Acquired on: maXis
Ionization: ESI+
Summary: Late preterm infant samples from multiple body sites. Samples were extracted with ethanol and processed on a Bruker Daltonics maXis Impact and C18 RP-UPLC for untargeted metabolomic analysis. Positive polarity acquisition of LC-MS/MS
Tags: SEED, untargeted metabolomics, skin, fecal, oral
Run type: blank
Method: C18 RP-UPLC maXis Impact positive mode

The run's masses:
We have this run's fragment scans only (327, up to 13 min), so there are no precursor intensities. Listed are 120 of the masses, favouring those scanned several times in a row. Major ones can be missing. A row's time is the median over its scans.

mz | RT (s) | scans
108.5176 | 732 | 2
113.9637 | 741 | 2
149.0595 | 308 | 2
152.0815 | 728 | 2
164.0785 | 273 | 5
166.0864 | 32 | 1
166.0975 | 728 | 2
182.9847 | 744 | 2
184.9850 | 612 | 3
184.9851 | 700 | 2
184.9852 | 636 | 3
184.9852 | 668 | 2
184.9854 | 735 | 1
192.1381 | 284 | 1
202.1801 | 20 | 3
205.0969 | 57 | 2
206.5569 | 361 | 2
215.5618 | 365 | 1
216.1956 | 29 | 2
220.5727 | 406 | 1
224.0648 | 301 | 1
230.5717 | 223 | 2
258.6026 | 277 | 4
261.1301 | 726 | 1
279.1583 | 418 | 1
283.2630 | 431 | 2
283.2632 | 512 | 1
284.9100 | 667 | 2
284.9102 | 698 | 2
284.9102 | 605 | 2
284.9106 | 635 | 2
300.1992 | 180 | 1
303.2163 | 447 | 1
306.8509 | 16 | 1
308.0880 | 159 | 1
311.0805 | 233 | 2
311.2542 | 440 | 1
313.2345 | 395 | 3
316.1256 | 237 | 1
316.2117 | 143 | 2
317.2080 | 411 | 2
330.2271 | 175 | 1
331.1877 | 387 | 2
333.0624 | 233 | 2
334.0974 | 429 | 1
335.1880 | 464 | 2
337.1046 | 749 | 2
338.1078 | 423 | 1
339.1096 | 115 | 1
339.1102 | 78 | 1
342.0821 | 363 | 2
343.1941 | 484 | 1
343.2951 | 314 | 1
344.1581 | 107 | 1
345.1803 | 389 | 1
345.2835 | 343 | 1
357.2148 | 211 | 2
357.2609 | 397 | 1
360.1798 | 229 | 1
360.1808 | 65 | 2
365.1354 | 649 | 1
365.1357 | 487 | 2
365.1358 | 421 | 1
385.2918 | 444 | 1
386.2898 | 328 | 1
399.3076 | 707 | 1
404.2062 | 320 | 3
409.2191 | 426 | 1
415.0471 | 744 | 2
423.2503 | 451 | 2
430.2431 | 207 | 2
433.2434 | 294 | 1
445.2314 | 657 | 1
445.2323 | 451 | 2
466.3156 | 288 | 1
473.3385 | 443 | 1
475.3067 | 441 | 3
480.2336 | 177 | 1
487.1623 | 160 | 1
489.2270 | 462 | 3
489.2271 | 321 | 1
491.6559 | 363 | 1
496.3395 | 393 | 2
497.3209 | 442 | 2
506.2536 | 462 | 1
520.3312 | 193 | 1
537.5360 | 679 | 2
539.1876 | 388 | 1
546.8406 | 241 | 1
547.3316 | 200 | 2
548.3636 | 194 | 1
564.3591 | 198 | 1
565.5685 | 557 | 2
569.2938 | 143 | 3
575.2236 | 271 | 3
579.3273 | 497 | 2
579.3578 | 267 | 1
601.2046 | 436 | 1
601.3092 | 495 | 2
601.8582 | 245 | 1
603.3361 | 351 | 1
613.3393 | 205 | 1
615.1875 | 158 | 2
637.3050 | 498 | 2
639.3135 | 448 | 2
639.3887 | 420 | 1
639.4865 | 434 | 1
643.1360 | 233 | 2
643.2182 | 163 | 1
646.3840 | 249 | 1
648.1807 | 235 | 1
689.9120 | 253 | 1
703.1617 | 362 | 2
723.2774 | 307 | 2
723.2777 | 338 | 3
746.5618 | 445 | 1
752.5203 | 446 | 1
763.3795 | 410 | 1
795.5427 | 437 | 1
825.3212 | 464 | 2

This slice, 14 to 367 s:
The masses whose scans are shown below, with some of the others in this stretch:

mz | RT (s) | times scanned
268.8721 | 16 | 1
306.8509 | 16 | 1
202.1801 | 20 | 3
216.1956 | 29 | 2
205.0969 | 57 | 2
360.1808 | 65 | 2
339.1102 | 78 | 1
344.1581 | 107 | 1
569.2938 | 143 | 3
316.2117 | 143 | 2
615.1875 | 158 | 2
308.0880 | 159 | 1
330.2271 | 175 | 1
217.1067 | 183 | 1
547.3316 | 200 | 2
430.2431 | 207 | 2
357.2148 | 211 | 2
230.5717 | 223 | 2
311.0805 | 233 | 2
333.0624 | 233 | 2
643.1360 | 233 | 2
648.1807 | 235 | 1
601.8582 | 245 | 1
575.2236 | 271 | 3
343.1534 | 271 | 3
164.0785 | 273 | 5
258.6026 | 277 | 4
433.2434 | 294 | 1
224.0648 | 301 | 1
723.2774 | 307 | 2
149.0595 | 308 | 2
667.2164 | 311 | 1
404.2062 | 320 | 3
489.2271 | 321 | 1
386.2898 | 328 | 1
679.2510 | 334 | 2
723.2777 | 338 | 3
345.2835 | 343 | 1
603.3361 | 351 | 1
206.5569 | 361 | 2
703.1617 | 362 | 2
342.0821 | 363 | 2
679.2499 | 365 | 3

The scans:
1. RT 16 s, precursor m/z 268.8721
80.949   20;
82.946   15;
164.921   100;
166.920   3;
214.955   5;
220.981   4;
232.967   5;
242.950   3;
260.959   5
Likely inorganic or metal-containing ion. Confidence 0.80.

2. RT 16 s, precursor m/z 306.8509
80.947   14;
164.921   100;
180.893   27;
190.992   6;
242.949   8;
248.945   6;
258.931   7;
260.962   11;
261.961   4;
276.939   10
Likely inorganic or metal-containing ion. Confidence 0.80.

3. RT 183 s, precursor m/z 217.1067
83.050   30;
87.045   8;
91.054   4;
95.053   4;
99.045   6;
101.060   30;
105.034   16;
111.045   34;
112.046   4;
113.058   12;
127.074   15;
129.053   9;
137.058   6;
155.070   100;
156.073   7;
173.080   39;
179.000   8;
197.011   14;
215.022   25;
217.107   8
Tentatively Lactone G (AA-DEG), O=C1CCCCC(=O)OCCOCCO1 (C10H16O5, [M+H]+). Confidence 0.59.
Chance of each structure for C10H16O5 [M+H]+: Lactone G (AA-DEG), O=C1CCCCC(=O)OCCOCCO1, p=59% | none of these, p=41%
Peak formulas, by exact mass: 83.050 C5H7O+ | 87.045 C4H7O2+ | 99.045 C5H7O2+ | 101.060 C5H9O2+ | 105.034 C7H5O+ | 111.045 C6H7O2+ | 113.058 C6H9O2+ | 137.058 C8H9O2+ | 155.070 C8H11O3+ loss of C2H6O2 | 173.080 C8H13O4+ loss of C2H4O | 217.107 C10H17O5+ (precursor)

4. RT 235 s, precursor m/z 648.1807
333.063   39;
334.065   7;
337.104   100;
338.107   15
Formula candidates: C26H34NO18+ 0.08. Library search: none.

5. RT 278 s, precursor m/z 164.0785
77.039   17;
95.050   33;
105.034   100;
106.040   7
Ion C10H11O2+, likely [M+H]+ of C10H10O2; structure open. What was isolated is the M+1 isotope of that ion. Confidence 0.89.

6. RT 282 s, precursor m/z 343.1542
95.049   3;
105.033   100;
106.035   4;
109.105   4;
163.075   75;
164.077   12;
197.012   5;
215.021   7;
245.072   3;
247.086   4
Tentatively Di(propylene glycol) dibenzoate, CC(COCC(C)OC(=O)c1ccccc1)OC(=O)c1ccccc1 (C20H22O5, [M+H]+). Confidence 0.60. Likely class: Benzene and substituted derivatives.
Chance of each structure for C20H22O5 [M+H]+: Di(propylene glycol) dibenzoate, CC(COCC(C)OC(=O)c1ccccc1)OC(=O)c1ccccc1, p=60% | 2-(2-benzoyloxypropoxy)propyl benzoate, CC(COC(=O)c1ccccc1)OCC(C)OC(=O)c1ccccc1, p=11% | 3-(3-benzoyloxypropoxy)propyl benzoate, O=C(OCCCOCCCOC(=O)c1ccccc1)c1ccccc1, p=10% | 2-(1-benzoyloxypropan-2-yloxy)propyl benzoate, CC(COC(=O)c1ccccc1)OC(C)COC(=O)c1ccccc1, p=9% | none of these, p=10%
Peak formulas, by exact mass: 105.033 C7H5O+ | 163.075 C10H11O2+

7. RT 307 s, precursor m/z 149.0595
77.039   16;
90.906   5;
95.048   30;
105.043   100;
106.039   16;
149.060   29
Best ion formula, uncertain: C9H9O2+. Much of the strong signal is not assigned to this ion.

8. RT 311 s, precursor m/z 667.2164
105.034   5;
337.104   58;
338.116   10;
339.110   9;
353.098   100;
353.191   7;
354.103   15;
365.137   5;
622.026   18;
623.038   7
Formula candidates: C38H35O11+ 0.13. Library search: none.

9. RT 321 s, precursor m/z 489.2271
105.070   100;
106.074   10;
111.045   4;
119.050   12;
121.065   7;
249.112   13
Formula candidates: C28H34NaO6+ 0.14. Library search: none.

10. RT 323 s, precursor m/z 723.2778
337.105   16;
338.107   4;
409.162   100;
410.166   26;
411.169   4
Formula candidates: C42H43O11+ 0.15. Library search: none.

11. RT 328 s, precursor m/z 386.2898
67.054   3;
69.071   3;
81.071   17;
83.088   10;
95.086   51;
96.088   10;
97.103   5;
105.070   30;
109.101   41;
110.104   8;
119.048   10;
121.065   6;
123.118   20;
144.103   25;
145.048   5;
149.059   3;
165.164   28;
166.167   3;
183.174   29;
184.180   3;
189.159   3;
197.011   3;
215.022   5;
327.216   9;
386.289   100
Ion C21H40NO5+, likely [M+H]+ of C21H39NO5; structure open. Confidence 0.83.
Peak formulas, by exact mass: 67.054 C5H7+ | 69.071 C5H9+ | 81.071 C6H9+ | 83.088 C6H11+ | 95.086 C7H11+ | 97.103 C7H13+ | 105.070 C8H9+ | 109.101 C8H13+ | 119.048 C8H7O+ | 121.065 C8H9O+ | 123.118 C9H15+ | 144.103 C7H14NO2+ | 145.048 C6H9O4+ | 149.059 C9H9O2+ | 165.164 C12H21+ | 183.174 C12H23O+ | 327.216 C18H31O5+ loss of C3H9N | 386.289 C21H40NO5+ (precursor)

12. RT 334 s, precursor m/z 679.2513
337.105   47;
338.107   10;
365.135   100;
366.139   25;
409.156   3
Formula candidates: C40H39O10+ 0.12. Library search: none.

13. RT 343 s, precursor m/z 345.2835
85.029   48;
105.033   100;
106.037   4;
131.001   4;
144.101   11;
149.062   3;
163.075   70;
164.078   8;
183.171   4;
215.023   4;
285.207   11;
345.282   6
Best ion formula, uncertain: C19H38NO4+. What was isolated is the M+1 isotope of that ion. Confidence 0.70.

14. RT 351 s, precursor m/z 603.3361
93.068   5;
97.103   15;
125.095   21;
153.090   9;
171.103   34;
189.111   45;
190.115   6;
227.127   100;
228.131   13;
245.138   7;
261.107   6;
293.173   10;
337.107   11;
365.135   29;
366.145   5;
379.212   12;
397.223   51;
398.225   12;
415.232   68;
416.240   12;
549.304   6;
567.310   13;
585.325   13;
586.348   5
Best ion formula, uncertain: C30H51O12+.
Peak formulas, by exact mass: 97.103 C7H13+ | 125.095 C8H13O+ | 153.090 C9H13O2+ | 171.103 C9H15O3+ | 189.111 C9H17O4+ | 227.127 C12H19O4+ | 245.138 C12H21O5+ | 293.173 C17H25O4+ | 379.212 C21H31O6+ | 397.223 C21H33O7+ | 415.232 C21H35O8+ | 549.304 C30H45O9+ loss of 3 H2O | 585.325 C30H49O11+ loss of H2O

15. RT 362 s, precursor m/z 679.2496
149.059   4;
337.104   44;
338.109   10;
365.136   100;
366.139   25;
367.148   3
Formula candidates: C29H43O18+ 0.11. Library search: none.

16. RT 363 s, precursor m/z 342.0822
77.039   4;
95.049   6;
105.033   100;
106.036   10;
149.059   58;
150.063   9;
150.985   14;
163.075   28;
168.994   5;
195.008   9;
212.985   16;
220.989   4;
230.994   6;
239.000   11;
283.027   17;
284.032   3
Reads as calcium adduct ion (CaC17H19N2OCl+). Confidence 0.55.

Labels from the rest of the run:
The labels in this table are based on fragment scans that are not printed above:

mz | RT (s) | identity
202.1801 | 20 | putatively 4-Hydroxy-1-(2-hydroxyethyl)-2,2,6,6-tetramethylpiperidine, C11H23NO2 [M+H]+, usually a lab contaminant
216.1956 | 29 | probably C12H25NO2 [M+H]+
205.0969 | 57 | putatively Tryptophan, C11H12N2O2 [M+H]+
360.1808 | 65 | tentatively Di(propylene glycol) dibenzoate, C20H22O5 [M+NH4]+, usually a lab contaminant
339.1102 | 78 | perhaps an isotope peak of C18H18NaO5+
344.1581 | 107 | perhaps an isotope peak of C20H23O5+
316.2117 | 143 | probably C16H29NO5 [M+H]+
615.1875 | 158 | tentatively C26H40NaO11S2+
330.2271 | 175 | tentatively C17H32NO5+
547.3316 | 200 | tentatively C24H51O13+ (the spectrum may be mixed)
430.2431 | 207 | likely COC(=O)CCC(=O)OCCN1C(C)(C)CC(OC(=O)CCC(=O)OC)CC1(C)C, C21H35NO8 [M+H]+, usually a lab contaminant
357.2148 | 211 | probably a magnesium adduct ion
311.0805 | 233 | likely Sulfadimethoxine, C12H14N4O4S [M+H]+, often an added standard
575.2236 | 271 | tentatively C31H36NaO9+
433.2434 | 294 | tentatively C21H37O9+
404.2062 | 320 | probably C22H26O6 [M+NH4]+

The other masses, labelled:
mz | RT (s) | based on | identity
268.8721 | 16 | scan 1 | probably an inorganic or metal-containing ion
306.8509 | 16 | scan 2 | probably an inorganic or metal-containing ion
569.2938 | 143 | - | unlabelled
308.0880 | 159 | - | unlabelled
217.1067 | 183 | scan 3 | tentatively Lactone G (AA-DEG), C10H16O5 [M+H]+, usually a lab contaminant
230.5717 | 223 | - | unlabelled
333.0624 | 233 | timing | probably [M+Na]+ of the molecule that gives 311.0805 (likely Sulfadimethoxine), often an added standard
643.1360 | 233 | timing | probably [2M+Na]+ of the molecule that gives 311.0805 (likely Sulfadimethoxine), often an added standard
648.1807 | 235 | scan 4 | unlabelled
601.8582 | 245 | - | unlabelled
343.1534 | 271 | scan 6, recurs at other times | tentatively Di(propylene glycol) dibenzoate, C20H22O5 [M+H]+, usually a lab contaminant (perhaps background, or a peak's tail)
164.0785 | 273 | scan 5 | perhaps an isotope peak of C10H11O2+
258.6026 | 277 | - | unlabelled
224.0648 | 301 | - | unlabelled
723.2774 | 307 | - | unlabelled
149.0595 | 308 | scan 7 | tentatively C9H9O2+ (the spectrum may be mixed)
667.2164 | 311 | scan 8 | unlabelled
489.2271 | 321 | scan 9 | unlabelled
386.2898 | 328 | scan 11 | probably C21H39NO5 [M+H]+
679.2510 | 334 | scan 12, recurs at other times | unlabelled (perhaps background, or a peak's tail)
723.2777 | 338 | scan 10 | unlabelled
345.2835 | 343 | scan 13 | perhaps an isotope peak of C19H38NO4+
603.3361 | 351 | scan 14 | tentatively C30H51O12+
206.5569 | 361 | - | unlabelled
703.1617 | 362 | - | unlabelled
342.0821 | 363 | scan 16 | probably a calcium adduct ion
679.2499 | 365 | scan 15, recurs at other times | unlabelled (perhaps background, or a peak's tail)

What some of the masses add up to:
- At 233 s, 3 masses probably come from one molecule, likely Sulfadimethoxine (C12H14N4O4S), often an added standard: 311.0805 [M+H]+, 333.0624 [M+Na]+ and 643.1360 [2M+Na]+.